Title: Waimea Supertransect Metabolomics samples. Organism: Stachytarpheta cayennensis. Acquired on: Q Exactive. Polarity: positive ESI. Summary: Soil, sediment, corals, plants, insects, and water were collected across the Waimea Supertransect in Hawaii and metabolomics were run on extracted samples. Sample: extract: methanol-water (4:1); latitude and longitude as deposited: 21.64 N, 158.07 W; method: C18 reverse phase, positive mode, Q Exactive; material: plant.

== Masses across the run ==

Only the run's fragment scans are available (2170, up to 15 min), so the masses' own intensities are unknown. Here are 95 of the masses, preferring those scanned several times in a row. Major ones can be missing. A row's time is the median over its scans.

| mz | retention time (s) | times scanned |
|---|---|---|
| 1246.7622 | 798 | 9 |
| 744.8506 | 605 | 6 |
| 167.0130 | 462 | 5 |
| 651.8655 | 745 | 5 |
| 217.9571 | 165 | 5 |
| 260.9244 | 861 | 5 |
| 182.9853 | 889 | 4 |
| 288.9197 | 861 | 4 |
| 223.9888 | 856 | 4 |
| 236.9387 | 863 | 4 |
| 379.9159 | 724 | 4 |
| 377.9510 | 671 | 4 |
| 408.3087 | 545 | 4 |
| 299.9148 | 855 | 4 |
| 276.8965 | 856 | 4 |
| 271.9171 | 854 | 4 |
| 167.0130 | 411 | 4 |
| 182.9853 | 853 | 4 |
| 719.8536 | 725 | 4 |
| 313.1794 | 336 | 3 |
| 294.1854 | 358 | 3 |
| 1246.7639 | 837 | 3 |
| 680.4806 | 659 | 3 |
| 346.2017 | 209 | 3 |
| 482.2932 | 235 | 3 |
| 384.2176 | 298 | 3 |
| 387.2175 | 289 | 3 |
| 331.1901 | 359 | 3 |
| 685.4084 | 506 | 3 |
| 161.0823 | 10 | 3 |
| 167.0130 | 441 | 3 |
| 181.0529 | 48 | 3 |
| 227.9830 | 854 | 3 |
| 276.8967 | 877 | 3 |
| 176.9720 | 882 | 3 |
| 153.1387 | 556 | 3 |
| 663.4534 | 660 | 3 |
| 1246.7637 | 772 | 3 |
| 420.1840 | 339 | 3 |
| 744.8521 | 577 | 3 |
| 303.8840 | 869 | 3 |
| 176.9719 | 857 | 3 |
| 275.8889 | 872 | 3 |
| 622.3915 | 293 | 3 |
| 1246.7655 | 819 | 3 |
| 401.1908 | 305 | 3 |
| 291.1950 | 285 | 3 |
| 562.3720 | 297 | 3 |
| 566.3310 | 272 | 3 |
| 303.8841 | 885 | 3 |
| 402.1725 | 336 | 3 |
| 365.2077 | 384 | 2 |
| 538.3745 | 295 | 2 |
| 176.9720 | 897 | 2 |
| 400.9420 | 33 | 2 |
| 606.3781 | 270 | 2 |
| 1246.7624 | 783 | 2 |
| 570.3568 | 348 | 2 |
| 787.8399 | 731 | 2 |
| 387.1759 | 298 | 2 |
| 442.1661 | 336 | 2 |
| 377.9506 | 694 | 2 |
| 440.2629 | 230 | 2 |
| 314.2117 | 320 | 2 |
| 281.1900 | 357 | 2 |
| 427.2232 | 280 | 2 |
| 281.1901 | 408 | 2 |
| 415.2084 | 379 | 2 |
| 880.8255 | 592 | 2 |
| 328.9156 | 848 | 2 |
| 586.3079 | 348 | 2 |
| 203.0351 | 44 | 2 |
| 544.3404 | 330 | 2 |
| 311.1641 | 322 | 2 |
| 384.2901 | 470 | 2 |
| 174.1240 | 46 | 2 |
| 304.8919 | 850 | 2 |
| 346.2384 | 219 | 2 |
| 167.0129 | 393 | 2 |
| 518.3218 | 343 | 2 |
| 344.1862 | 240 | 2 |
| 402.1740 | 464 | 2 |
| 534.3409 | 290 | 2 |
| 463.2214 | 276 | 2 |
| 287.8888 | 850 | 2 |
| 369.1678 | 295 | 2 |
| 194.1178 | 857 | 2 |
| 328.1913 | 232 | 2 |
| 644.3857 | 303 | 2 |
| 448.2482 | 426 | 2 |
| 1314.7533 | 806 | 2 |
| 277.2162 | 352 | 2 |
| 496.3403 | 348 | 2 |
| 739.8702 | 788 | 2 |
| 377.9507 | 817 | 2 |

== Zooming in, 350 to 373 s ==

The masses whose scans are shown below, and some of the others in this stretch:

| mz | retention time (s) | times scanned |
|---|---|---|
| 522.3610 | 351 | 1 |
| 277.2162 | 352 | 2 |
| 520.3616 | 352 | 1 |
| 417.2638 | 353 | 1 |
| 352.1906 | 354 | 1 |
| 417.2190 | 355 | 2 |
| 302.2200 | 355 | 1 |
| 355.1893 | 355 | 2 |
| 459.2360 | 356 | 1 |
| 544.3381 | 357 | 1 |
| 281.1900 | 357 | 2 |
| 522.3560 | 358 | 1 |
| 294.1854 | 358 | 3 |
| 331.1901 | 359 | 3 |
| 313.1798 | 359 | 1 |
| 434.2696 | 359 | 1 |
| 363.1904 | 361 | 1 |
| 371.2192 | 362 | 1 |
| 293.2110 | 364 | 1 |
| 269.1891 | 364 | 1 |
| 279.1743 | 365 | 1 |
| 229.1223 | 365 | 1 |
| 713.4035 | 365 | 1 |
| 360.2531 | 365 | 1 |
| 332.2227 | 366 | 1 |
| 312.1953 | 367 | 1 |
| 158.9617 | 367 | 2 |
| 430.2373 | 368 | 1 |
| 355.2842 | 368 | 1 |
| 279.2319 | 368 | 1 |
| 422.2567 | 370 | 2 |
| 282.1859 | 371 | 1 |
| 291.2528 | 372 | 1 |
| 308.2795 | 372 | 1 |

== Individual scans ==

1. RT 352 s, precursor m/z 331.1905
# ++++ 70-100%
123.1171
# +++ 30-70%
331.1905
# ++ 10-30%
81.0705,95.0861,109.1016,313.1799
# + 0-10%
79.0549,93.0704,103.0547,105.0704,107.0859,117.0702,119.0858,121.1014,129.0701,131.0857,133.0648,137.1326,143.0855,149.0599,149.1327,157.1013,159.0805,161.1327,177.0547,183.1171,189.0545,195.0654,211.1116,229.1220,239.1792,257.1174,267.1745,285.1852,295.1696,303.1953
Ion formula C20H27O4+; adduct and structure open.
Peak formulas, by exact mass:
- m/z 79.0549 C6H7+
- m/z 81.0705 C6H9+
- m/z 93.0704 C7H9+
- m/z 95.0861 C7H11+
- m/z 103.0547 C8H7+
- m/z 105.0704 C8H9+
- m/z 107.0859 C8H11+
- m/z 109.1016 C8H13+
- m/z 117.0702 C9H9+
- m/z 119.0858 C9H11+
- m/z 121.1014 C9H13+
- m/z 123.1171 C9H15+
- m/z 129.0701 C10H9+
- m/z 131.0857 C10H11+
- m/z 143.0855 C11H11+
- m/z 149.0599 C9H9O2+
- m/z 149.1327 C11H17+
- m/z 159.0805 C11H11O+
- m/z 161.1327 C12H17+
- m/z 183.1171 C14H15+
- m/z 189.0545 C11H9O3+
- m/z 195.0654 C10H11O4+
- m/z 229.1220 C15H17O2+
- m/z 239.1792 C18H23+ (loss of C2H4O4)
- m/z 267.1745 C19H23O+ (loss of CH2O2 + H2O)
- m/z 285.1852 C19H25O2+ (loss of CH2O2)
- m/z 295.1696 C20H23O2+ (loss of 2 H2O)
- m/z 313.1799 C20H25O3+ (loss of H2O)
- m/z 331.1905 precursor

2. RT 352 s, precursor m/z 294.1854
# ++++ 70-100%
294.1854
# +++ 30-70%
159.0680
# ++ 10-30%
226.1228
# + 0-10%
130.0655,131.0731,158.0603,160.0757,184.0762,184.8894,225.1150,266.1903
C20H24NO+; most likely C20H23NO as [M+H]+. No structure assigned.
Peak formulas, by exact mass:
- m/z 130.0655 C9H8N+
- m/z 158.0603 C10H8NO+
- m/z 159.0680 C10H9NO+•
- m/z 160.0757 C10H10NO+
- m/z 184.0762 C12H10NO+
- m/z 226.1228 C15H16NO+ (loss of C5H8)
- m/z 266.1903 C19H24N+ (loss of CO)
- m/z 294.1854 precursor

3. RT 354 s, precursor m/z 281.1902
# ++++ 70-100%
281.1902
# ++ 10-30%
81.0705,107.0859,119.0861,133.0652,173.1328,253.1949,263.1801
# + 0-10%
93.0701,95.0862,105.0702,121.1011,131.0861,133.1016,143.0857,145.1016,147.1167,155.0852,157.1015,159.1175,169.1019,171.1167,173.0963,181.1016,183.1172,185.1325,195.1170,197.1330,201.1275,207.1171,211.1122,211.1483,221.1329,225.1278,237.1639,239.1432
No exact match. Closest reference: 7-hydroxy-10-(hydroxymethyl)-4,8,11,15-tetramethylbicyclo[11.2.0]pentadeca-4,8,14-trien-6-one, CC1=CC(=O)C(O)C(C)=CC(CO)C(C)CC2C=C(C)C2CC1 ([M+H-2H2O]+ 283.2056), shifted by -2.0157 (-H2). (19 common, 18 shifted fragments) Ion formula C20H25O+. The link is tentative.
Peak formulas, by exact mass:
- m/z 81.0705 C6H9+
- m/z 93.0701 C7H9+
- m/z 95.0862 C7H11+
- m/z 105.0702 C8H9+
- m/z 107.0859 C8H11+
- m/z 119.0861 C9H11+
- m/z 121.1011 C9H13+
- m/z 131.0861 C10H11+
- m/z 133.0652 C9H9O+
- m/z 133.1016 C10H13+
- m/z 143.0857 C11H11+
- m/z 145.1016 C11H13+
- m/z 147.1167 C11H15+
- m/z 155.0852 C12H11+
- m/z 157.1015 C12H13+
- m/z 159.1175 C12H15+
- m/z 169.1019 C13H13+
- m/z 171.1167 C13H15+
- m/z 173.0963 C12H13O+
- m/z 173.1328 C13H17+
- m/z 181.1016 C14H13+
- m/z 183.1172 C14H15+ (loss of C6H10O)
- m/z 185.1325 C14H17+ (loss of C6H8O)
- m/z 195.1170 C15H15+ (loss of C5H10O)
- m/z 197.1330 C15H17+ (loss of C5H8O)
- m/z 201.1275 C14H17O+ (loss of C6H8)
- m/z 207.1171 C16H15+ (loss of C4H10O)
- m/z 211.1122 C15H15O+ (loss of C5H10)
- m/z 211.1483 C16H19+ (loss of C4H6O)
- m/z 221.1329 C17H17+ (loss of C3H8O)
- m/z 225.1278 C16H17O+ (loss of C4H8)
- m/z 237.1639 C18H21+ (loss of C2H4O)
- m/z 239.1432 C17H19O+ (loss of C3H6)
- m/z 253.1949 C19H25+ (loss of CO)
- m/z 263.1801 C20H23+ (loss of H2O)
- m/z 281.1902 precursor

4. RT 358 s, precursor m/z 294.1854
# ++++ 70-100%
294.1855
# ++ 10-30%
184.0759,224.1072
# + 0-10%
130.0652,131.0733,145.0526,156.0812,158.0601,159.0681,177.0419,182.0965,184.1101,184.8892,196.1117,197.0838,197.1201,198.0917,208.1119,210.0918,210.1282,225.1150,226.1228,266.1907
Best formula C20H23NO as [M+H]+; not identified further.
Peak formulas, by exact mass:
- m/z 130.0652 C9H8N+
- m/z 131.0733 C9H9N+•
- m/z 156.0812 C11H10N+
- m/z 158.0601 C10H8NO+
- m/z 159.0681 C10H9NO+•
- m/z 182.0965 C13H12N+
- m/z 184.0759 C12H10NO+
- m/z 196.1117 C14H14N+ (loss of C6H10O)
- m/z 198.0917 C13H12NO+ (loss of C7H12)
- m/z 208.1119 C15H14N+ (loss of C5H10O)
- m/z 210.0918 C14H12NO+ (loss of C6H12)
- m/z 210.1282 C15H16N+ (loss of C5H8O)
- m/z 224.1072 C15H14NO+ (loss of C5H10)
- m/z 225.1150 C15H15NO+•
- m/z 226.1228 C15H16NO+ (loss of C5H8)
- m/z 266.1907 C19H24N+ (loss of CO)
- m/z 294.1855 precursor

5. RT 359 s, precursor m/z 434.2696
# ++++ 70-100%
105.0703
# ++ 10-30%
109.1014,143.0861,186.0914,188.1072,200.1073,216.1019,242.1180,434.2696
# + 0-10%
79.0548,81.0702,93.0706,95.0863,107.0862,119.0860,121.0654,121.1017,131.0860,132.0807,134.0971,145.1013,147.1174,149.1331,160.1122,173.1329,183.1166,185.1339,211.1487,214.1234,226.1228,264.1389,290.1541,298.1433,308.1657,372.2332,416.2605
Ion formula probably C28H36NO3+.
Peak formulas, by exact mass:
- m/z 81.0702 C6H9+
- m/z 93.0706 C7H9+
- m/z 95.0863 C7H11+
- m/z 105.0703 C8H9+
- m/z 107.0862 C8H11+
- m/z 109.1014 C8H13+
- m/z 119.0860 C9H11+
- m/z 121.0654 C8H9O+
- m/z 121.1017 C9H13+
- m/z 131.0860 C10H11+
- m/z 132.0807 C9H10N+
- m/z 134.0971 C9H12N+
- m/z 143.0861 C11H11+
- m/z 145.1013 C11H13+
- m/z 147.1174 C11H15+
- m/z 149.1331 C11H17+
- m/z 160.1122 C11H14N+
- m/z 173.1329 C13H17+
- m/z 185.1339 C14H17+
- m/z 186.0914 C12H12NO+
- m/z 188.1072 C12H14NO+
- m/z 200.1073 C13H14NO+
- m/z 211.1487 C16H19+
- m/z 214.1234 C14H16NO+
- m/z 216.1019 C13H14NO2+
- m/z 226.1228 C15H16NO+
- m/z 242.1180 C15H16NO2+
- m/z 264.1389 C18H18NO+
- m/z 290.1541 C20H20NO+
- m/z 308.1657 C20H22NO2+
- m/z 372.2332 C26H30NO+ (loss of C2H6O2)
- m/z 416.2605 C28H34NO2+ (loss of H2O)
- m/z 434.2696 precursor

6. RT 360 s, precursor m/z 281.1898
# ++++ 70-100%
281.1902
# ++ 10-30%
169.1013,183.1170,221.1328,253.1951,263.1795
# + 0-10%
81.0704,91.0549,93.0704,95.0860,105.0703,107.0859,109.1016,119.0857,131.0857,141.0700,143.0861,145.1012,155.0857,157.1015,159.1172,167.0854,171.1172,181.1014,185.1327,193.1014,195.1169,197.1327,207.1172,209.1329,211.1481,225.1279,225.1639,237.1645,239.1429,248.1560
Ion formula C20H25O+; adduct and structure open.
Peak formulas, by exact mass:
- m/z 81.0704 C6H9+
- m/z 91.0549 C7H7+
- m/z 93.0704 C7H9+
- m/z 95.0860 C7H11+
- m/z 105.0703 C8H9+
- m/z 107.0859 C8H11+
- m/z 109.1016 C8H13+
- m/z 119.0857 C9H11+
- m/z 131.0857 C10H11+
- m/z 141.0700 C11H9+
- m/z 143.0861 C11H11+
- m/z 145.1012 C11H13+
- m/z 155.0857 C12H11+
- m/z 157.1015 C12H13+
- m/z 159.1172 C12H15+
- m/z 167.0854 C13H11+
- m/z 169.1013 C13H13+
- m/z 171.1172 C13H15+
- m/z 181.1014 C14H13+
- m/z 183.1170 C14H15+ (loss of C6H10O)
- m/z 185.1327 C14H17+ (loss of C6H8O)
- m/z 193.1014 C15H13+ (loss of C5H12O)
- m/z 195.1169 C15H15+ (loss of C5H10O)
- m/z 197.1327 C15H17+ (loss of C5H8O)
- m/z 207.1172 C16H15+ (loss of C4H10O)
- m/z 209.1329 C16H17+ (loss of C4H8O)
- m/z 211.1481 C16H19+ (loss of C4H6O)
- m/z 221.1328 C17H17+ (loss of C3H8O)
- m/z 225.1279 C16H17O+ (loss of C4H8)
- m/z 225.1639 C17H21+ (loss of C3H4O)
- m/z 237.1645 C18H21+ (loss of C2H4O)
- m/z 239.1429 C17H19O+ (loss of C3H6)
- m/z 248.1560 C19H20+•
- m/z 253.1951 C19H25+ (loss of CO)
- m/z 263.1795 C20H23+ (loss of H2O)
- m/z 281.1902 precursor

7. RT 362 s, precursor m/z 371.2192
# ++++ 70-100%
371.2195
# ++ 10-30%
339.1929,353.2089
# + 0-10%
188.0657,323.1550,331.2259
Ion formula probably C21H32NaO4+.
Peak formulas, by exact mass:
- m/z 339.1929 C20H28NaO3+ (loss of CH4O)
- m/z 353.2089 C21H30NaO3+ (loss of H2O)
- m/z 371.2195 precursor

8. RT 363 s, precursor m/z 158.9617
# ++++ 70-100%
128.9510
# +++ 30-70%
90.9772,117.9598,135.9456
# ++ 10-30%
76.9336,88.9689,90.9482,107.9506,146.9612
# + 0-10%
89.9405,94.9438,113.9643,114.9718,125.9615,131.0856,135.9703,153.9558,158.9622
Likely salt cluster ion.

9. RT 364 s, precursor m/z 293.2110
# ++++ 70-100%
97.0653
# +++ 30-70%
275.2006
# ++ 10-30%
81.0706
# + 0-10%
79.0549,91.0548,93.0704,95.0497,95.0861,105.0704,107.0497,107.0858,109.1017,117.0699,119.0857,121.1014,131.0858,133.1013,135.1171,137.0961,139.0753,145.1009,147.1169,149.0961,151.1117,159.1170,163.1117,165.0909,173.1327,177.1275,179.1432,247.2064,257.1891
Ion formula C18H29O3+; adduct and structure open.
Peak formulas, by exact mass:
- m/z 79.0549 C6H7+
- m/z 81.0706 C6H9+
- m/z 91.0548 C7H7+
- m/z 93.0704 C7H9+
- m/z 95.0497 C6H7O+
- m/z 95.0861 C7H11+
- m/z 97.0653 C6H9O+
- m/z 105.0704 C8H9+
- m/z 107.0497 C7H7O+
- m/z 107.0858 C8H11+
- m/z 109.1017 C8H13+
- m/z 119.0857 C9H11+
- m/z 131.0858 C10H11+
- m/z 133.1013 C10H13+
- m/z 137.0961 C9H13O+
- m/z 139.0753 C8H11O2+
- m/z 147.1169 C11H15+
- m/z 149.0961 C10H13O+
- m/z 151.1117 C10H15O+
- m/z 159.1170 C12H15+
- m/z 163.1117 C11H15O+
- m/z 179.1432 C12H19O+
- m/z 247.2064 C17H27O+ (loss of CH2O2)
- m/z 275.2006 C18H27O2+ (loss of H2O)

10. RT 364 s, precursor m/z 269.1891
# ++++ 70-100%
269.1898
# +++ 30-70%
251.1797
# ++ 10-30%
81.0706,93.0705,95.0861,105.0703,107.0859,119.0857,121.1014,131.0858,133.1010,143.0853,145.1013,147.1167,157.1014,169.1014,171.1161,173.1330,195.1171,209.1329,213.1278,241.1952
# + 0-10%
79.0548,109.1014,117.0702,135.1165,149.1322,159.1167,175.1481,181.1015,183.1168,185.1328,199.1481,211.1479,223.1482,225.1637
Ion formula C19H25O+; adduct and structure open.
Peak formulas, by exact mass:
- m/z 79.0548 C6H7+
- m/z 81.0706 C6H9+
- m/z 93.0705 C7H9+
- m/z 95.0861 C7H11+
- m/z 105.0703 C8H9+
- m/z 107.0859 C8H11+
- m/z 109.1014 C8H13+
- m/z 117.0702 C9H9+
- m/z 119.0857 C9H11+
- m/z 121.1014 C9H13+
- m/z 131.0858 C10H11+
- m/z 133.1010 C10H13+
- m/z 135.1165 C10H15+
- m/z 143.0853 C11H11+
- m/z 145.1013 C11H13+
- m/z 147.1167 C11H15+
- m/z 149.1322 C11H17+
- m/z 157.1014 C12H13+
- m/z 159.1167 C12H15+
- m/z 169.1014 C13H13+
- m/z 173.1330 C13H17+ (loss of C6H8O)
- m/z 175.1481 C13H19+ (loss of C6H6O)
- m/z 181.1015 C14H13+ (loss of C5H12O)
- m/z 183.1168 C14H15+ (loss of C5H10O)
- m/z 185.1328 C14H17+ (loss of C5H8O)
- m/z 195.1171 C15H15+ (loss of C4H10O)
- m/z 199.1481 C15H19+ (loss of C4H6O)
- m/z 209.1329 C16H17+ (loss of C3H8O)
- m/z 211.1479 C16H19+ (loss of C3H6O)
- m/z 213.1278 C15H17O+ (loss of C4H8)
- m/z 223.1482 C17H19+ (loss of C2H6O)
- m/z 225.1637 C17H21+ (loss of C2H4O)
- m/z 241.1952 C18H25+ (loss of CO)
- m/z 251.1797 C19H23+ (loss of H2O)
- m/z 269.1898 precursor

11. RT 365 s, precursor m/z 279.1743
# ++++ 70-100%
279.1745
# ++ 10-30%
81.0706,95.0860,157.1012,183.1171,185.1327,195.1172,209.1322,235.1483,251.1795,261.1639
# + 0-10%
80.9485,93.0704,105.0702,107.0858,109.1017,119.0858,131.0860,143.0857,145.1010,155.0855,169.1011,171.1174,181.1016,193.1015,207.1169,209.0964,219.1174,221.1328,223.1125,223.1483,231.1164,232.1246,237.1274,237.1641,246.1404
Ion formula C20H23O+; adduct and structure open.
Peak formulas, by exact mass:
- m/z 81.0706 C6H9+
- m/z 93.0704 C7H9+
- m/z 95.0860 C7H11+
- m/z 105.0702 C8H9+
- m/z 107.0858 C8H11+
- m/z 109.1017 C8H13+
- m/z 119.0858 C9H11+
- m/z 131.0860 C10H11+
- m/z 143.0857 C11H11+
- m/z 145.1010 C11H13+
- m/z 155.0855 C12H11+
- m/z 157.1012 C12H13+
- m/z 169.1011 C13H13+
- m/z 171.1174 C13H15+
- m/z 181.1016 C14H13+ (loss of C6H10O)
- m/z 183.1171 C14H15+ (loss of C6H8O)
- m/z 185.1327 C14H17+ (loss of C6H6O)
- m/z 193.1015 C15H13+ (loss of C5H10O)
- m/z 195.1172 C15H15+ (loss of C5H8O)
- m/z 207.1169 C16H15+ (loss of C4H8O)
- m/z 209.0964 C15H13O+ (loss of C5H10)
- m/z 209.1322 C16H17+ (loss of C4H6O)
- m/z 219.1174 C17H15+ (loss of C3H8O)
- m/z 221.1328 C17H17+ (loss of C3H6O)
- m/z 223.1125 C16H15O+ (loss of C4H8)
- m/z 223.1483 C17H19+ (loss of C3H4O)
- m/z 232.1246 C18H16+•
- m/z 235.1483 C18H19+ (loss of C2H4O)
- m/z 237.1274 C17H17O+ (loss of C3H6)
- m/z 237.1641 C18H21+ (loss of C2H2O)
- m/z 246.1404 C19H18+•
- m/z 251.1795 C19H23+ (loss of CO)
- m/z 261.1639 C20H21+ (loss of H2O)
- m/z 279.1745 precursor

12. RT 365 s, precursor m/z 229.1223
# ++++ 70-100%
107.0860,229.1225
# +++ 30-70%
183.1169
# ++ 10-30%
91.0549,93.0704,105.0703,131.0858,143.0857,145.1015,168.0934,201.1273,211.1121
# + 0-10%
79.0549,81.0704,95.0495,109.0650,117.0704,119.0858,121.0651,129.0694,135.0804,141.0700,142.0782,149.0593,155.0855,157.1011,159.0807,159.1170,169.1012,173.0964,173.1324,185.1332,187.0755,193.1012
Ion formula C15H17O2+; adduct and structure open.
Peak formulas, by exact mass:
- m/z 79.0549 C6H7+
- m/z 81.0704 C6H9+
- m/z 91.0549 C7H7+
- m/z 93.0704 C7H9+
- m/z 105.0703 C8H9+
- m/z 107.0860 C8H11+
- m/z 109.0650 C7H9O+
- m/z 117.0704 C9H9+
- m/z 119.0858 C9H11+
- m/z 121.0651 C8H9O+
- m/z 131.0858 C10H11+ (loss of C5H6O2)
- m/z 135.0804 C9H11O+ (loss of C6H6O)
- m/z 143.0857 C11H11+ (loss of C4H6O2)
- m/z 145.1015 C11H13+ (loss of C4H4O2)
- m/z 155.0855 C12H11+ (loss of C3H6O2)
- m/z 157.1011 C12H13+ (loss of C3H4O2)
- m/z 159.0807 C11H11O+ (loss of C4H6O)
- m/z 159.1170 C12H15+ (loss of C3H2O2)
- m/z 168.0934 C13H12+•
- m/z 169.1012 C13H13+ (loss of C2H4O2)
- m/z 173.0964 C12H13O+ (loss of C3H4O)
- m/z 173.1324 C13H17+ (loss of C2O2)
- m/z 183.1169 C14H15+ (loss of CH2O2)
- m/z 187.0755 C12H11O2+ (loss of C3H6)
- m/z 201.1273 C14H17O+ (loss of CO)
- m/z 211.1121 C15H15O+ (loss of H2O)
- m/z 229.1225 precursor

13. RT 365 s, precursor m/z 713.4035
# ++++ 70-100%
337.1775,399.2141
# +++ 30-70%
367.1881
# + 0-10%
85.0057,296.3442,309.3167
Ranked ion formulas (unconfirmed): C42H58NaO8+ 0.28.

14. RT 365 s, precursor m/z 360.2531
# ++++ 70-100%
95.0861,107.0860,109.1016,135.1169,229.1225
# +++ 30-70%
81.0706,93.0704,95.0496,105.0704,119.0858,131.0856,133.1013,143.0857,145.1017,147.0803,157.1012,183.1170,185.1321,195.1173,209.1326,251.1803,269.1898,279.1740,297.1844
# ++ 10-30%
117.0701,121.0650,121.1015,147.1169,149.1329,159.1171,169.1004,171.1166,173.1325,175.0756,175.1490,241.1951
Ion formula C22H34NO3+; adduct and structure open.
Peak formulas, by exact mass:
- m/z 81.0706 C6H9+
- m/z 93.0704 C7H9+
- m/z 95.0496 C6H7O+
- m/z 95.0861 C7H11+
- m/z 105.0704 C8H9+
- m/z 107.0860 C8H11+
- m/z 109.1016 C8H13+
- m/z 117.0701 C9H9+
- m/z 119.0858 C9H11+
- m/z 121.0650 C8H9O+
- m/z 121.1015 C9H13+
- m/z 131.0856 C10H11+
- m/z 133.1013 C10H13+
- m/z 135.1169 C10H15+
- m/z 143.0857 C11H11+
- m/z 145.1017 C11H13+
- m/z 147.0803 C10H11O+
- m/z 147.1169 C11H15+
- m/z 149.1329 C11H17+
- m/z 157.1012 C12H13+
- m/z 159.1171 C12H15+
- m/z 171.1166 C13H15+
- m/z 173.1325 C13H17+
- m/z 175.0756 C11H11O2+
- m/z 175.1490 C13H19+
- m/z 183.1170 C14H15+
- m/z 185.1321 C14H17+
- m/z 195.1173 C15H15+
- m/z 229.1225 C15H17O2+
- m/z 241.1951 C18H25+
- m/z 251.1803 C19H23+
- m/z 269.1898 C19H25O+ (loss of C3H9NO2)
- m/z 279.1740 C20H23O+

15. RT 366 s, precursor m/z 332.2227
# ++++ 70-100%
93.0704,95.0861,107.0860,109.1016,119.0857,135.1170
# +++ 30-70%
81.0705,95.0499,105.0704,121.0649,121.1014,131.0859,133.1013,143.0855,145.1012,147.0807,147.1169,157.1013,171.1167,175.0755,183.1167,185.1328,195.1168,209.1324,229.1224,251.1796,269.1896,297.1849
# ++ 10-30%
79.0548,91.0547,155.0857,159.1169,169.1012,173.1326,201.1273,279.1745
Ion formula probably C20H30NO3+.
Peak formulas, by exact mass:
- m/z 79.0548 C6H7+
- m/z 81.0705 C6H9+
- m/z 91.0547 C7H7+
- m/z 93.0704 C7H9+
- m/z 95.0499 C6H7O+
- m/z 95.0861 C7H11+
- m/z 105.0704 C8H9+
- m/z 107.0860 C8H11+
- m/z 109.1016 C8H13+
- m/z 119.0857 C9H11+
- m/z 121.0649 C8H9O+
- m/z 121.1014 C9H13+
- m/z 131.0859 C10H11+
- m/z 133.1013 C10H13+
- m/z 135.1170 C10H15+
- m/z 143.0855 C11H11+
- m/z 145.1012 C11H13+
- m/z 147.0807 C10H11O+
- m/z 147.1169 C11H15+
- m/z 155.0857 C12H11+
- m/z 157.1013 C12H13+
- m/z 159.1169 C12H15+
- m/z 169.1012 C13H13+
- m/z 171.1167 C13H15+
- m/z 173.1326 C13H17+
- m/z 175.0755 C11H11O2+
- m/z 183.1167 C14H15+
- m/z 185.1328 C14H17+
- m/z 201.1273 C14H17O+
- m/z 229.1224 C15H17O2+
- m/z 251.1796 C19H23+
- m/z 269.1896 C19H25O+ (loss of CH5NO2)
- m/z 279.1745 C20H23O+ (loss of 2 H2O + NH3)
- m/z 297.1849 C20H25O2+ (loss of H2O + NH3)

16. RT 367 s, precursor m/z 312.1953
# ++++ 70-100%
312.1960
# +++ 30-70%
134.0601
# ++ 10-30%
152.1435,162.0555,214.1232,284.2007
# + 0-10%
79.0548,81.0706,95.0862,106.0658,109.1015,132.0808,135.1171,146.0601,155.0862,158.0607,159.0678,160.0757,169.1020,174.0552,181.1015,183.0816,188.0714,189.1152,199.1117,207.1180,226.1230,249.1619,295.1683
C20H26NO2+; most likely C20H25NO2 as [M+H]+. No structure assigned.
Peak formulas, by exact mass:
- m/z 79.0548 C6H7+
- m/z 81.0706 C6H9+
- m/z 95.0862 C7H11+
- m/z 106.0658 C7H8N+
- m/z 109.1015 C8H13+
- m/z 132.0808 C9H10N+
- m/z 134.0601 C8H8NO+
- m/z 135.1171 C10H15+
- m/z 146.0601 C9H8NO+
- m/z 152.1435 C10H18N+
- m/z 155.0862 C12H11+
- m/z 158.0607 C10H8NO+
- m/z 159.0678 C10H9NO+•
- m/z 160.0757 C10H10NO+
- m/z 162.0555 C9H8NO2+
- m/z 169.1020 C13H13+
- m/z 174.0552 C10H8NO2+
- m/z 181.1015 C14H13+
- m/z 183.0816 C13H11O+
- m/z 188.0714 C11H10NO2+
- m/z 199.1117 C14H15O+
- m/z 207.1180 C16H15+
- m/z 214.1232 C14H16NO+ (loss of C6H10O)
- m/z 226.1230 C15H16NO+ (loss of C5H10O)
- m/z 284.2007 C19H26NO+ (loss of CO)
- m/z 312.1960 precursor

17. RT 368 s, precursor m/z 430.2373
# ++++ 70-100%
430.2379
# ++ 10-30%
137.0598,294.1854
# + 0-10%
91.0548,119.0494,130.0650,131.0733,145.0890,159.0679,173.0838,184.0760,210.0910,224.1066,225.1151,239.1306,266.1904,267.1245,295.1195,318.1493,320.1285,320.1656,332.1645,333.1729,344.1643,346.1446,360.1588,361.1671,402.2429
Neutral losses: CO to 402.2429. Low-mass fragments fit 91.0548 C7H7+. Possible markers: 91.0548 (benzyl or tropylium). Ranked ion formulas (unconfirmed): C20H36N3O5S+ 0.38.

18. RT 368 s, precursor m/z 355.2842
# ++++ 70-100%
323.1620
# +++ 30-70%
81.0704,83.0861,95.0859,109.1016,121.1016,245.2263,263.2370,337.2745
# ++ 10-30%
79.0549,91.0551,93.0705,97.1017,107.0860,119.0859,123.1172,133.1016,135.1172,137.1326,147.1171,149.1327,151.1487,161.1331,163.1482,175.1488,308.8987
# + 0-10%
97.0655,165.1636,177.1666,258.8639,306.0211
Ion formula C21H39O4+; adduct and structure open. Likely class: Fatty Acyls.
Peak formulas, by exact mass:
- m/z 79.0549 C6H7+
- m/z 81.0704 C6H9+
- m/z 83.0861 C6H11+
- m/z 91.0551 C7H7+
- m/z 93.0705 C7H9+
- m/z 95.0859 C7H11+
- m/z 97.0655 C6H9O+
- m/z 97.1017 C7H13+
- m/z 107.0860 C8H11+
- m/z 109.1016 C8H13+
- m/z 119.0859 C9H11+
- m/z 121.1016 C9H13+
- m/z 123.1172 C9H15+
- m/z 133.1016 C10H13+
- m/z 135.1172 C10H15+
- m/z 137.1326 C10H17+
- m/z 147.1171 C11H15+
- m/z 149.1327 C11H17+
- m/z 151.1487 C11H19+
- m/z 161.1331 C12H17+
- m/z 163.1482 C12H19+
- m/z 165.1636 C12H21+
- m/z 175.1488 C13H19+
- m/z 245.2263 C18H29+
- m/z 263.2370 C18H31O+ (loss of C3H8O3)
- m/z 337.2745 C21H37O3+ (loss of H2O)

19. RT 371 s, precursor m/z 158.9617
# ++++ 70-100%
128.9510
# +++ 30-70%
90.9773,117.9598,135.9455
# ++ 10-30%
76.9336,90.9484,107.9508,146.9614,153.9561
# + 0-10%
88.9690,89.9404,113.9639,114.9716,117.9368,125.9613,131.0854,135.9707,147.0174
Likely salt cluster ion.

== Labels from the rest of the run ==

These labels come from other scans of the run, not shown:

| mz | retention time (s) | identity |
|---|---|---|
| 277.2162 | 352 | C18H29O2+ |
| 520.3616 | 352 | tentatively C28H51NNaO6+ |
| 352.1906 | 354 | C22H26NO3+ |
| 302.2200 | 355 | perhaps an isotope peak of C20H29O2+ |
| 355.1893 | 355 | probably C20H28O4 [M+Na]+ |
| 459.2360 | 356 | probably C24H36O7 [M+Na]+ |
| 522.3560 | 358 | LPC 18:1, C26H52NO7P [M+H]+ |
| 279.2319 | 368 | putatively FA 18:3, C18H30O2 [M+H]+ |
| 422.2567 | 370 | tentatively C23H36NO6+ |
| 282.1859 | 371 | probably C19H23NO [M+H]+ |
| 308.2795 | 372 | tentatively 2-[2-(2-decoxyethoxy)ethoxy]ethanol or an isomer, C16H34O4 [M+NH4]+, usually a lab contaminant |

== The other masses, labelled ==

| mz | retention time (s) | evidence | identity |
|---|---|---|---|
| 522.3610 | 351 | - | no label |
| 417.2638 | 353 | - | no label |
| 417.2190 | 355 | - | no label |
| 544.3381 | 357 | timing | probably [M+Na]+ of the molecule that gives 522.3560 (LPC 18:1) |
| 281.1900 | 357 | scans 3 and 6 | C20H25O+ |
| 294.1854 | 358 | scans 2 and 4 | probably C20H23NO [M+H]+ |
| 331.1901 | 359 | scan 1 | C20H27O4+ |
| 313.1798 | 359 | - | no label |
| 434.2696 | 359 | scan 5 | tentatively C28H36NO3+ |
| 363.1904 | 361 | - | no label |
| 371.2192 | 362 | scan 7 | tentatively C21H32NaO4+ |
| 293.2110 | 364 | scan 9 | C18H29O3+ |
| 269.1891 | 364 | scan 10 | C19H25O+ |
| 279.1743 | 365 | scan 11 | C20H23O+ |
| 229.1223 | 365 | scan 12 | C15H17O2+ |
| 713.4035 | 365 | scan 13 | no label |
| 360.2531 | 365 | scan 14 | C22H34NO3+ |
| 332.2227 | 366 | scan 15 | tentatively C20H30NO3+ |
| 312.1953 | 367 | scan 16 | probably C20H25NO2 [M+H]+ |
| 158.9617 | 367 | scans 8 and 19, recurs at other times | probably a salt cluster ion (perhaps background, or a peak's tail) |
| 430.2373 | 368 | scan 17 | no label |
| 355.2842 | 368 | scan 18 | C21H39O4+ |
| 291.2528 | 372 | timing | probably [M+H]+ of the molecule that gives 308.2795 (tentatively 2-[2-(2-decoxyethoxy)ethoxy]ethanol or an isomer), usually a lab contaminant |

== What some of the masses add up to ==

- At 358 s, 2 masses probably come from one molecule, LPC 18:1 (C26H52NO7P): 522.3560 [M+H]+ and 544.3381 [M+Na]+.
- At 372 s, 2 masses probably come from one molecule, tentatively 2-[2-(2-decoxyethoxy)ethoxy]ethanol or an isomer (C16H34O4), usually a lab contaminant: 308.2795 [M+NH4]+ and 291.2528 [M+H]+.